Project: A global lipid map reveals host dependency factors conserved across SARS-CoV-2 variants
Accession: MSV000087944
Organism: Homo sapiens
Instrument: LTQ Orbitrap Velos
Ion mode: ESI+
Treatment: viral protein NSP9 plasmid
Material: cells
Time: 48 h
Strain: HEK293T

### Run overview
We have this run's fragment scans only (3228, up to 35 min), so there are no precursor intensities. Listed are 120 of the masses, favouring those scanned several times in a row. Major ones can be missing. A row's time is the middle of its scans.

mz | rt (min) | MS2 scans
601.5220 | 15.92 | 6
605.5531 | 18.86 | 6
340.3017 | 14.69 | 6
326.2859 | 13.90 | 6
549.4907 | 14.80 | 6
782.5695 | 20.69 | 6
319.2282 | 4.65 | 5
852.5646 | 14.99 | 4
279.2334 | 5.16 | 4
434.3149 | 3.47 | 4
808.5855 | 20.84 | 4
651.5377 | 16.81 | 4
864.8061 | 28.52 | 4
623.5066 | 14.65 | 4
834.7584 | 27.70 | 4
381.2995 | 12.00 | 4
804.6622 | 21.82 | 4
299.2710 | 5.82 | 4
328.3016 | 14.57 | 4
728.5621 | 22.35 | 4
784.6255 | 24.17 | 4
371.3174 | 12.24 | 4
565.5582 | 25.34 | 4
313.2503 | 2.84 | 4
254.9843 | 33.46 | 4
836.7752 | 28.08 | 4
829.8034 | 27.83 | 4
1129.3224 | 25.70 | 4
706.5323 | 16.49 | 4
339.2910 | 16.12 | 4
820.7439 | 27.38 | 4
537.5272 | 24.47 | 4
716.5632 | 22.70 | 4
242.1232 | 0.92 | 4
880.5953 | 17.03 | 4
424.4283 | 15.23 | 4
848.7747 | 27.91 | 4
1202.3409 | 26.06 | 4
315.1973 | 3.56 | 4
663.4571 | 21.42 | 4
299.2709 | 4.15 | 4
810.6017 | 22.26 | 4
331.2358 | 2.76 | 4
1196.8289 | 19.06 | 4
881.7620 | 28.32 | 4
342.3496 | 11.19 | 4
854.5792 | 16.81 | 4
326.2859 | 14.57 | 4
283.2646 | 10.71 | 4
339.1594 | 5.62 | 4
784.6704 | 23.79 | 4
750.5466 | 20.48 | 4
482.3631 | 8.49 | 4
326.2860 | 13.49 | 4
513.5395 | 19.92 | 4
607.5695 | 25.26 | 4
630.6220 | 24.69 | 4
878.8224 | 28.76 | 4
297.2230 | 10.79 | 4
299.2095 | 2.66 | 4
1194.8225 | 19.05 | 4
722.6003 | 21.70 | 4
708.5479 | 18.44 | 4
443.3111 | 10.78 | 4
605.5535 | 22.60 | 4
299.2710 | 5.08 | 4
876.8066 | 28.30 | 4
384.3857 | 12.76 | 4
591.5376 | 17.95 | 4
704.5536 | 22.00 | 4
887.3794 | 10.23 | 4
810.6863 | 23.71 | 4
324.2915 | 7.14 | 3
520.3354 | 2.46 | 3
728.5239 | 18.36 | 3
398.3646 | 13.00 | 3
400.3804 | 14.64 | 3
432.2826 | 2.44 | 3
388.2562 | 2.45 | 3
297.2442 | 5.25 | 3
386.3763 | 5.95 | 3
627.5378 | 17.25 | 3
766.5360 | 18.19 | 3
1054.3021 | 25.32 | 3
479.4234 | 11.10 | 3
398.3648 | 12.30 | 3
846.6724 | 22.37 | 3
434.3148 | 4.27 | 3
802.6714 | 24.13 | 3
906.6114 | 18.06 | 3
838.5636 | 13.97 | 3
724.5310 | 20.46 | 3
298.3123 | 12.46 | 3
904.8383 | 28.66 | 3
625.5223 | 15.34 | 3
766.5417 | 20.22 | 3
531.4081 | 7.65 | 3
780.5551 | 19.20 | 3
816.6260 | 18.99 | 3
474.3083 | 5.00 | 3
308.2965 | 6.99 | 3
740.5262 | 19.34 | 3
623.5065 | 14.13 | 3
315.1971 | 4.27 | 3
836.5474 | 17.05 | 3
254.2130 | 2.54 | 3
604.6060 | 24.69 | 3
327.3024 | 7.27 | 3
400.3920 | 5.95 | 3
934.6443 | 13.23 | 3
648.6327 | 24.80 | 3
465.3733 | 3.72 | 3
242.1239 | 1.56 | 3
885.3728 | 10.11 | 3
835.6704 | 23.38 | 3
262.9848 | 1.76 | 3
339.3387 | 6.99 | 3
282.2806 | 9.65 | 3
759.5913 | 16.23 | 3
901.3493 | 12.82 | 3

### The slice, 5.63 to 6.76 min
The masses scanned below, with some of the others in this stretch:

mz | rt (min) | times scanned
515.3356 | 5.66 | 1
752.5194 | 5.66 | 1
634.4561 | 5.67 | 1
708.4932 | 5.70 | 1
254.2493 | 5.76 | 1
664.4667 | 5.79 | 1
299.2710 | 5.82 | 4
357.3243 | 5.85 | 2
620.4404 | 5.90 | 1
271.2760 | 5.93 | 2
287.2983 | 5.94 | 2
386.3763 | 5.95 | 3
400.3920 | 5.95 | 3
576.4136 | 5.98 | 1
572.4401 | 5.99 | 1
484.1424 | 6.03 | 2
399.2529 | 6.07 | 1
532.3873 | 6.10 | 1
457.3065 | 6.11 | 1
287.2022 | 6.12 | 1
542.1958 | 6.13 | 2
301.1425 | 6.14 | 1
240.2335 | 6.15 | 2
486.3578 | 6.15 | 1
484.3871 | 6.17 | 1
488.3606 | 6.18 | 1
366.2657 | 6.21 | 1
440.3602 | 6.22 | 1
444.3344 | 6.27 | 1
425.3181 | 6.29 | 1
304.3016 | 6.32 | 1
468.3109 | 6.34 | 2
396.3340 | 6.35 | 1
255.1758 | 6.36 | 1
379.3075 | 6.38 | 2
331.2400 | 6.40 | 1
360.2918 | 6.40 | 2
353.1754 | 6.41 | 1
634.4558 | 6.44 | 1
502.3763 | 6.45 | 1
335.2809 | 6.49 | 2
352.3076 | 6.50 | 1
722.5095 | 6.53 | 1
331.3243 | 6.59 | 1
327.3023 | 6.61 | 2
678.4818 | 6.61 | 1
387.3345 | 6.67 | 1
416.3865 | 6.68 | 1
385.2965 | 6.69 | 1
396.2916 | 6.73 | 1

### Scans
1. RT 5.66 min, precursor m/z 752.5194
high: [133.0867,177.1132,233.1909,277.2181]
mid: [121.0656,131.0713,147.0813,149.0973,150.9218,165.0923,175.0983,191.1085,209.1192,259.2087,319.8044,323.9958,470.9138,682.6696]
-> [M+NH4]+ of C38H70O13; a weak lead is CC(C)(C)CC(C)(C)c1ccc(OCCOCCOCCOCCOCCOCCOCCOCCOCCOCCOCCOCCO)cc1 or something close to it. Estimated probability 0.51.
Peak assignments:
- 277.2181 = C18H29O2+
- 233.1909 = C16H25O+
- 209.1192 = C12H17O3+
- 191.1085 = C12H15O2+
- 177.1132 = C8H17O4+
- 175.0983 = C8H15O4+
- 165.0923 = C10H13O2+
- 149.0973 = C10H13O+
- 147.0813 = C10H11O+
- 133.0867 = C6H13O3+
- 131.0713 = C6H11O3+
- 121.0656 = C8H9O+
Structure candidates for C38H70O13 [M+NH4]+, most likely first:
- CC(C)(C)CC(C)(C)c1ccc(OCCOCCOCCOCCOCCOCCOCCOCCOCCOCCOCCOCCO)cc1 (42%)
- CCCCCCCCc1ccc(OCCOCCOCCOCCOCCOCCOCCOCCOCCOCCOCCOCCO)cc1 (17%)
- something else (41%)

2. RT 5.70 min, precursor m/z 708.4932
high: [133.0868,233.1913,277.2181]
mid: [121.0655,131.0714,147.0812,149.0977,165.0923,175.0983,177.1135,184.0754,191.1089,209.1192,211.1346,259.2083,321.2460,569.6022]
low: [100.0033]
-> C36H70NO12+; most likely C36H66O12 as [M+NH4]+. No structure assigned. Estimated probability 0.89.
Peak assignments:
- 277.2181 = C18H29O2+
- 233.1913 = C16H25O+
- 211.1346 = C12H19O3+
- 209.1192 = C12H17O3+
- 177.1135 = C8H17O4+
- 175.0983 = C8H15O4+
- 165.0923 = C10H13O2+
- 149.0977 = C10H13O+
- 147.0812 = C10H11O+
- 133.0868 = C6H13O3+
- 131.0714 = C6H11O3+
- 121.0655 = C8H9O+
Structure candidates for C36H66O12 [M+NH4]+, most likely first:
- Octoxynol-11, CC(C)(C)CC(C)(C)c1ccc(OCCOCCOCCOCCOCCOCCOCCOCCOCCOCCOCCO)cc1 (44%)
- CCCCCCCCc1ccc(OCCOCCOCCOCCOCCOCCOCCOCCOCCOCCOCCO)cc1 (20%)
- something else (36%)

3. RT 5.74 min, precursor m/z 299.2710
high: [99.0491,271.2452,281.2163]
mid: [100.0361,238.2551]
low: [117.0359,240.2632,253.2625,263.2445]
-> Ion formula C17H35N2O2+; adduct and structure open. A better scan would help confirm this. Some main peaks are unassigned, so the spectrum may be mixed.

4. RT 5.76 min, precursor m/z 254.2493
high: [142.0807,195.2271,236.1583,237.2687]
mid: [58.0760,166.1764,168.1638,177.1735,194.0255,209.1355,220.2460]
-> Ion formula C16H32NO+; adduct and structure open. A better scan would help confirm this. Some main peaks are unassigned, so the spectrum may be mixed.

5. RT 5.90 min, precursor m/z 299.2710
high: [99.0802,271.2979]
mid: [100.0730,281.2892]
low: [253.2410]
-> Ion formula C17H35N2O2+; adduct and structure open. A better scan would help confirm this. Some main peaks are unassigned, so the spectrum may be mixed.

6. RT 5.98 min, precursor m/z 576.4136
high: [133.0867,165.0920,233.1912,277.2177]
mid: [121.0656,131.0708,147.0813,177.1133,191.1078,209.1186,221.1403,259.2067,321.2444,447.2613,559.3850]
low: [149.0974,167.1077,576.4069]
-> [M+NH4]+ of C30H54O9; best candidate, uncertain: Anapoe-X-114, CC(C)(C)CC(C)(C)c1ccc(OCCOCCOCCOCCOCCOCCOCCOCCO)cc1. Estimated probability 0.61. Likely class: Benzene and substituted derivatives.
Peak assignments:
- 447.2613 = C22H39O9+
- 277.2177 = C18H29O2+
- 259.2067 = C18H27O+
- 233.1912 = C16H25O+
- 221.1403 = C10H21O5+
- 209.1186 = C12H17O3+
- 191.1078 = C12H15O2+
- 177.1133 = C8H17O4+
- 165.0920 = C10H13O2+
- 149.0974 = C10H13O+
- 147.0813 = C10H11O+
- 133.0867 = C6H13O3+
- 131.0708 = C6H11O3+
- 121.0656 = C8H9O+
Structure candidates for C30H54O9 [M+NH4]+, most likely first:
- Anapoe-X-114, CC(C)(C)CC(C)(C)c1ccc(OCCOCCOCCOCCOCCOCCOCCOCCO)cc1 (61%)
- something else (39%)

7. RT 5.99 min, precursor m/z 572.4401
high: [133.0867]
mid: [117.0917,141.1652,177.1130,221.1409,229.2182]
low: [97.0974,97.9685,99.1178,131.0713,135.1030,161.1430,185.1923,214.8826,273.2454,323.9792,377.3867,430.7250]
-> [M+NH4]+ of C28H58O10; a weak lead is CCCCCCCCCCOCCOCCOCCOCCOCCOCCOCCOCCOCCO or something close to it. Estimated probability 0.50. Likely class: Organooxygen compounds.
Peak assignments:
- 229.2182 = C14H29O2+
- 177.1130 = C8H17O4+
- 141.1652 = C10H21+
- 135.1030 = C6H15O3+
- 133.0867 = C6H13O3+
- 117.0917 = C6H13O2+
- 99.1178 = C7H15+

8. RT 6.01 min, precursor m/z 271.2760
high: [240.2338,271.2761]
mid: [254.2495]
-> [M+H]+ of C16H34N2O; a weak lead is N-[3-(methylamino)propyl]dodecanamide, CCCCCCCCCCCC(=O)NCCCNC or something close to it. Estimated probability 0.67.
Peak assignments:
- 271.2761 = C16H35N2O+ (precursor)
- 254.2495 = C16H32NO+
- 240.2338 = C15H30NO+

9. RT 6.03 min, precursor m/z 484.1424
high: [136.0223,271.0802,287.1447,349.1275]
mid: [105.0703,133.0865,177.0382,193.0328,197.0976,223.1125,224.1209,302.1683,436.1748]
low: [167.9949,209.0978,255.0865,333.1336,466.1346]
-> Low-mass fragments fit 133.0865 C6H13O3+, 105.0703 C8H9+. Formula: undetermined. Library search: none.

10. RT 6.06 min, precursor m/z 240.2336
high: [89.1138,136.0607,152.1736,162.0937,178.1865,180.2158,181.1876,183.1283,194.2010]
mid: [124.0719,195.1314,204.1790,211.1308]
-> Tentative composition C15H30NO+. A better scan would help confirm this. Some main peaks are unassigned, so the spectrum may be mixed.

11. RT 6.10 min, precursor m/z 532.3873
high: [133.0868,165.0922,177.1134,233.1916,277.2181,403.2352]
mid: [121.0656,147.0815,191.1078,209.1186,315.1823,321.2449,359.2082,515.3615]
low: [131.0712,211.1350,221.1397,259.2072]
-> Likely CC(C)(C)CC(C)(C)c1ccc(OCCOCCOCCOCCOCCOCCOCCO)cc1 (C28H50O8, [M+NH4]+). Estimated probability 0.74.
Peak assignments:
- 515.3615 = C28H51O8+
- 403.2352 = C20H35O8+ (*c1ccc(OCCOCCOCCOCCOCCOCCOCCO)cc1)
- 359.2082 = C18H31O7+
- 315.1823 = C16H27O6+
- 277.2181 = C18H29O2+ (*CCOCCOc1ccc(C(C)(C)CC(C)(C)C)cc1)
- 259.2072 = C18H27O+
- 233.1916 = C16H25O+ (*CCOc1ccc(C(C)(C)CC(C)(C)C)cc1)
- 209.1186 = C12H17O3+
- 191.1078 = C12H15O2+
- 165.0922 = C10H13O2+
- 147.0815 = C10H11O+
- 121.0656 = C8H9O+
Structure candidates for C28H50O8 [M+NH4]+, most likely first:
- CC(C)(C)CC(C)(C)c1ccc(OCCOCCOCCOCCOCCOCCOCCO)cc1 (74%)
- something else (26%)

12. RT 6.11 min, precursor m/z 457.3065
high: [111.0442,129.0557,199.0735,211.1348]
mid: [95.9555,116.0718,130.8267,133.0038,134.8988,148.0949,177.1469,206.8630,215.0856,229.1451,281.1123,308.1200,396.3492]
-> Low-mass fragments fit 129.0557 C6H9O3+, 116.0718 C5H10NO2+. Formula: undetermined. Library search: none.

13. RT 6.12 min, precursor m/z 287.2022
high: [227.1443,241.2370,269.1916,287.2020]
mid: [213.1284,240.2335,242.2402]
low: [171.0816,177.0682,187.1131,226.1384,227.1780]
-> Tentative composition C19H27O2+.

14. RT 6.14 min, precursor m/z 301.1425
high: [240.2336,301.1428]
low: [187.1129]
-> Tentative composition C16H22NaO4+.

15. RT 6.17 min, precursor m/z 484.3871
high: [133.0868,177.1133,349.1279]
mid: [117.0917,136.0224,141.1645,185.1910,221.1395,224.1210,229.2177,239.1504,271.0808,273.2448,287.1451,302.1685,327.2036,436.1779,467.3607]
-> [M+NH4]+ of C24H50O8; a weak lead is CCCCCCCCCCOCCOCCOCCOCCOCCOCCOCCO or something close to it. Estimated probability 0.53. Likely class: Organooxygen compounds.
Peak assignments:
- 467.3607 = C24H51O8+
- 327.2036 = C14H31O8+
- 239.1504 = C10H23O6+
- 229.2177 = C14H29O2+
- 221.1395 = C10H21O5+
- 185.1910 = C12H25O+
- 177.1133 = C8H17O4+
- 141.1645 = C10H21+
- 133.0868 = C6H13O3+
- 117.0917 = C6H13O2+

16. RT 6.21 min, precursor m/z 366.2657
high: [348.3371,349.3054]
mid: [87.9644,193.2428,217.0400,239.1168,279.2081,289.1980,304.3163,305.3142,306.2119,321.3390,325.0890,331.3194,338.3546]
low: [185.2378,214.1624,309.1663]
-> Tentative composition C21H36NO4+. Some main peaks are unassigned, so the spectrum may be mixed.

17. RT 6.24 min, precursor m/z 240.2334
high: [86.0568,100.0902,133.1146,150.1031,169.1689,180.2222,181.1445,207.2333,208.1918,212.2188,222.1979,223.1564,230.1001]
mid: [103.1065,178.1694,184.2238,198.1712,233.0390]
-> Tentative composition C15H30NO+. Some main peaks are unassigned, so the spectrum may be mixed.

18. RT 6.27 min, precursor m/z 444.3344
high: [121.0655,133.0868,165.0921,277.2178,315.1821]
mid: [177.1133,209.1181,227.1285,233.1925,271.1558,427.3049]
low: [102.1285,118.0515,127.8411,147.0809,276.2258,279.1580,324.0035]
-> Likely CC(C)(C)CC(C)(C)c1ccc(OCCOCCOCCOCCOCCO)cc1 (C24H42O6, [M+NH4]+). Estimated probability 0.71. Likely class: Benzene and substituted derivatives.
Peak assignments:
- 315.1821 = C16H27O6+ (*c1ccc(OCCOCCOCCOCCOCCO)cc1)
- 271.1558 = C14H23O5+
- 227.1285 = C12H19O4+
- 209.1181 = C12H17O3+
- 165.0921 = C10H13O2+
- 121.0655 = C8H9O+
Structure candidates for C24H42O6 [M+NH4]+, most likely first:
- CC(C)(C)CC(C)(C)c1ccc(OCCOCCOCCOCCOCCO)cc1 (71%)
- CCCCCC(C)(C)c1ccc(OCCOCCOCCOCCOCCO)cc1 (4%)
- something else (25%)

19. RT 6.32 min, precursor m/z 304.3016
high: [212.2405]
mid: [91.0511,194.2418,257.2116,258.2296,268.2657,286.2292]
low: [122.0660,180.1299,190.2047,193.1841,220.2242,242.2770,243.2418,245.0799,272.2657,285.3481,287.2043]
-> Tentative composition C21H38N+. Some main peaks are unassigned, so the spectrum may be mixed.

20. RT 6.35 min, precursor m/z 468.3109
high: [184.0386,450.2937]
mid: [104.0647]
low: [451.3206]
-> Ion formula C22H47NO7P+; adduct and structure open. A better scan would help confirm this.

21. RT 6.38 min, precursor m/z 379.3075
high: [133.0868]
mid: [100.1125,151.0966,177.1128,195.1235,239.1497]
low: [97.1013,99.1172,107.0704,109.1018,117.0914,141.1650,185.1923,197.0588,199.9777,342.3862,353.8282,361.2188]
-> [M+H]+ of C20H42O6; a weak lead is 2-[2-[2-[2-(2-decoxyethoxy)ethoxy]ethoxy]ethoxy]ethanol, CCCCCCCCCCOCCOCCOCCOCCOCCO or something close to it. Estimated probability 0.57. Likely class: Organooxygen compounds.
Peak assignments:
- 239.1497 = C10H23O6+
- 195.1235 = C8H19O5+
- 177.1128 = C8H17O4+
- 151.0966 = C6H15O4+
- 133.0868 = C6H13O3+

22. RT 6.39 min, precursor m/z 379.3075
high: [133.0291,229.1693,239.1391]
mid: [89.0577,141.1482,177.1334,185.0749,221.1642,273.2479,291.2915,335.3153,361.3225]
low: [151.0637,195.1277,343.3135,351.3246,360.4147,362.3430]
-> Ion formula C20H43O6+; adduct and structure open. A better scan would help confirm this. Some main peaks are unassigned, so the spectrum may be mixed.

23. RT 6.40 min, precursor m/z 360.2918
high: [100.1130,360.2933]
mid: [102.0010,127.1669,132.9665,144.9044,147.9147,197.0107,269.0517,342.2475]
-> Tentative composition C23H38NO2+.

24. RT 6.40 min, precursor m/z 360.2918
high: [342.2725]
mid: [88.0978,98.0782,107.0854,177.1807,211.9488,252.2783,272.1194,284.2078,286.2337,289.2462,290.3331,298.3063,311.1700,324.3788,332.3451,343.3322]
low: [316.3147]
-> Tentative composition C23H38NO2+. A better scan would help confirm this. Some main peaks are unassigned, so the spectrum may be mixed.

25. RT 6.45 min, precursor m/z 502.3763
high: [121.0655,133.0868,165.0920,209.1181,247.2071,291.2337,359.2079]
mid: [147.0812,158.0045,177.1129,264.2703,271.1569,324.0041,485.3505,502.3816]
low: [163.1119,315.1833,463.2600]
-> [M+NH4]+ of C27H48O7; a weak lead is CCCCCCCCCc1ccc(OCCOCCOCCOCCOCCOCCO)cc1 or something close to it. Estimated probability 0.51. Likely class: Benzene and substituted derivatives.
Peak assignments:
- 502.3816 = C27H52NO7+ (precursor)
- 485.3505 = C27H49O7+
- 359.2079 = C18H31O7+
- 315.1833 = C16H27O6+
- 264.2703 = C18H34N+
- 247.2071 = C17H27O+
- 209.1181 = C12H17O3+
- 165.0920 = C10H13O2+
- 163.1119 = C11H15O+
- 147.0812 = C10H11O+
- 121.0655 = C8H9O+
Structure candidates for C27H48O7 [M+NH4]+, most likely first:
- CCCCCCCCCc1ccc(OCCOCCOCCOCCOCCOCCO)cc1 (37%)
- CCCCCCC(C)(C)c1ccc(OCCOCCOCCOCCOCCOCCO)cc1 (29%)
- CCC(C)CCC(CC)c1ccc(OCCOCCOCCOCCOCCOCCO)cc1 (4%)
- something else (30%)

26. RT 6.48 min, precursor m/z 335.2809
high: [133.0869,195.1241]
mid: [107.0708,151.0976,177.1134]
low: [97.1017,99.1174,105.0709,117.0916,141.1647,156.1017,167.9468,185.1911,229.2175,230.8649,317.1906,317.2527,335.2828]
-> [M+H]+ of C18H38O5; a weak lead is 2-[2-[2-(2-decoxyethoxy)ethoxy]ethoxy]ethanol, CCCCCCCCCCOCCOCCOCCOCCO or something close to it. Estimated probability 0.63.
Peak assignments:
- 335.2828 = C18H39O5+ (precursor)
- 195.1241 = C8H19O5+
- 151.0976 = C6H15O4+
- 107.0708 = C4H11O3+

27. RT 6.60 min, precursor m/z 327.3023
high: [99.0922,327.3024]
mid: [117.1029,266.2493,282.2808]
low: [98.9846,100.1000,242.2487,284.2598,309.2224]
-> Mass differences fit CH3NO to 282.2808. Ranked ion formulas (unconfirmed): C19H39N2O2+ 0.85. The first would be C19H38N2O2 as [M+H]+. Assuming C19H39N2O2+: assigned product ions: 284.2598 C17H34NO2+, 282.2808 C18H36NO+, 266.2493 C17H32NO+, 117.1029 C5H13N2O+, 99.0922 C5H11N2+. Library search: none.

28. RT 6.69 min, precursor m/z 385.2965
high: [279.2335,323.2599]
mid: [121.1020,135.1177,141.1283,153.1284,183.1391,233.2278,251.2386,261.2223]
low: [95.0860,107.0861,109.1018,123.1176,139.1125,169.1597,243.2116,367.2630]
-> C22H41O5+; most likely C22H40O5 as [M+H]+. No structure assigned. Estimated probability 0.72.
Peak assignments:
- 323.2599 = C20H35O3+
- 279.2335 = C18H31O2+
- 251.2386 = C17H31O+
- 233.2278 = C17H29+
- 183.1391 = C11H19O2+
- 153.1284 = C10H17O+
- 141.1283 = C9H17O+
- 135.1177 = C10H15+
- 123.1176 = C9H15+
- 121.1020 = C9H13+
- 95.0860 = C7H11+
Structure candidates for C22H40O5 [M+H]+, most likely first:
- CCCCCCCC=CC(=O)CCCCCCCC(=O)OCCOCCO (in silico) (9%)
- CCCCCC=CCC1OC1CCCCCCCC(=O)OCCOCCO (in silico) (4%)
- something else (87%)

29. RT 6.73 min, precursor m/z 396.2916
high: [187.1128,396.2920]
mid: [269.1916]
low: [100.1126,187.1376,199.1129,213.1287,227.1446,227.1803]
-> Ion formula C26H38NO2+; adduct and structure open. Estimated probability 1.00. Likely class: Prenol lipids.
Peak assignments:
- 396.2920 = C26H38NO2+ (precursor)
- 269.1916 = C19H25O+
- 187.1128 = C13H15O+

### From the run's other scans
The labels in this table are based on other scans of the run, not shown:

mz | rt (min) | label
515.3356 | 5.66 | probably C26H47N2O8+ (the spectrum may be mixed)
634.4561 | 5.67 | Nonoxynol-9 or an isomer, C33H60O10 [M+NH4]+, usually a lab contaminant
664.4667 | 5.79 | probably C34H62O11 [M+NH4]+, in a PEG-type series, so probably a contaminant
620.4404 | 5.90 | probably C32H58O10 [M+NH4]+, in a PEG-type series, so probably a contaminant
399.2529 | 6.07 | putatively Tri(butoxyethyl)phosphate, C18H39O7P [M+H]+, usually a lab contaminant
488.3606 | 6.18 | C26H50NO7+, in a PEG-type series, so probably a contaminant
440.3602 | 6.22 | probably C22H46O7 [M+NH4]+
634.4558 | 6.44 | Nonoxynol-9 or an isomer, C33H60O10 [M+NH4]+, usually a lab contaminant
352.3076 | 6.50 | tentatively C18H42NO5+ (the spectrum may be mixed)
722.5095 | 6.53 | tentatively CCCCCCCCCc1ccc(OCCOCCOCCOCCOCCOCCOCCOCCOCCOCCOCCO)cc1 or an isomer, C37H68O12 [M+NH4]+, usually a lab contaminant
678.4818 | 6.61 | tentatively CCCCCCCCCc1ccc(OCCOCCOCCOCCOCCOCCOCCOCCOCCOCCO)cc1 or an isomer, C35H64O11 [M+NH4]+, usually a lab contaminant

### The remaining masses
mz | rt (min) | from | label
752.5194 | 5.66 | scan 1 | tentatively CC(C)(C)CC(C)(C)c1ccc(OCCOCCOCCOCCOCCOCCOCCOCCOCCOCCOCCOCCO)cc1 or an isomer, C38H70O13 [M+NH4]+, usually a lab contaminant
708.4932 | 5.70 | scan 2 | probably C36H66O12 [M+NH4]+, in a PEG-type series, so probably a contaminant
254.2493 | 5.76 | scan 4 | probably C16H32NO+ (the spectrum may be mixed)
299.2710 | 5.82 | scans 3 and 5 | probably C17H35N2O2+ (the spectrum may be mixed)
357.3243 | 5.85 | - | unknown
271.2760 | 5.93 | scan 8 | tentatively N-[3-(methylamino)propyl]dodecanamide or an isomer, C16H34N2O [M+H]+, usually a lab contaminant
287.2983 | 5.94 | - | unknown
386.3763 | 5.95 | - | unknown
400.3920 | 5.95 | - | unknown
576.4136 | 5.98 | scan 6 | tentatively Anapoe-X-114, C30H54O9 [M+NH4]+, usually a lab contaminant
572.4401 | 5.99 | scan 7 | tentatively CCCCCCCCCCOCCOCCOCCOCCOCCOCCOCCOCCOCCO or an isomer, C28H58O10 [M+NH4]+, usually a lab contaminant
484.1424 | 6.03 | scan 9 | unknown
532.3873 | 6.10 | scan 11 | likely CC(C)(C)CC(C)(C)c1ccc(OCCOCCOCCOCCOCCOCCOCCO)cc1, C28H50O8 [M+NH4]+, usually a lab contaminant
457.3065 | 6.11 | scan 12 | unknown
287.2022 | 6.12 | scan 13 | tentatively C19H27O2+
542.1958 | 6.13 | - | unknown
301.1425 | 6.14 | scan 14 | tentatively C16H22NaO4+
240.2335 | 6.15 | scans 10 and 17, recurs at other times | tentatively C15H30NO+ (the spectrum may be mixed) (perhaps background, or a peak's tail)
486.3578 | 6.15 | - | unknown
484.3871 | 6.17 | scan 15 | tentatively CCCCCCCCCCOCCOCCOCCOCCOCCOCCOCCO or an isomer, C24H50O8 [M+NH4]+, usually a lab contaminant
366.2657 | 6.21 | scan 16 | tentatively C21H36NO4+ (the spectrum may be mixed)
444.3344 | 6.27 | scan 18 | likely CC(C)(C)CC(C)(C)c1ccc(OCCOCCOCCOCCOCCO)cc1, C24H42O6 [M+NH4]+, usually a lab contaminant
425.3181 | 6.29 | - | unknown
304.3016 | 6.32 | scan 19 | tentatively C21H38N+ (the spectrum may be mixed)
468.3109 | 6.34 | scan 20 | probably C22H47NO7P+
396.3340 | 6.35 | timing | probably [M+NH4]+ of the molecule that gives 379.3075 (C20H42O6), usually a lab contaminant
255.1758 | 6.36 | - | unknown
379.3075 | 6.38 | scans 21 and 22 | tentatively 2-[2-[2-[2-(2-decoxyethoxy)ethoxy]ethoxy]ethoxy]ethanol or an isomer, C20H42O6 [M+H]+, usually a lab contaminant
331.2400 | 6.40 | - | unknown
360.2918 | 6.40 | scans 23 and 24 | tentatively C23H38NO2+
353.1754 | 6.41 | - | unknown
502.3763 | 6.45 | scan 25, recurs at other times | tentatively CCCCCCCCCc1ccc(OCCOCCOCCOCCOCCOCCO)cc1 or an isomer, C27H48O7 [M+NH4]+, usually a lab contaminant (perhaps background, or a peak's tail)
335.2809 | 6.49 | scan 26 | tentatively 2-[2-[2-(2-decoxyethoxy)ethoxy]ethoxy]ethanol or an isomer, C18H38O5 [M+H]+, usually a lab contaminant
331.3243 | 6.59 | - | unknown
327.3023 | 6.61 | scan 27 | unknown
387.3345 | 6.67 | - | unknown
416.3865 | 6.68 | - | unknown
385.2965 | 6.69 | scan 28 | probably C22H40O5 [M+H]+
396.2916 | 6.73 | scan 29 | C26H38NO2+

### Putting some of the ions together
- At 6.38 min, 2 masses probably come from one molecule, tentatively 2-[2-[2-[2-(2-decoxyethoxy)ethoxy]ethoxy]ethoxy]ethanol or an isomer (C20H42O6), usually a lab contaminant: 379.3075 [M+H]+ and 396.3340 [M+NH4]+.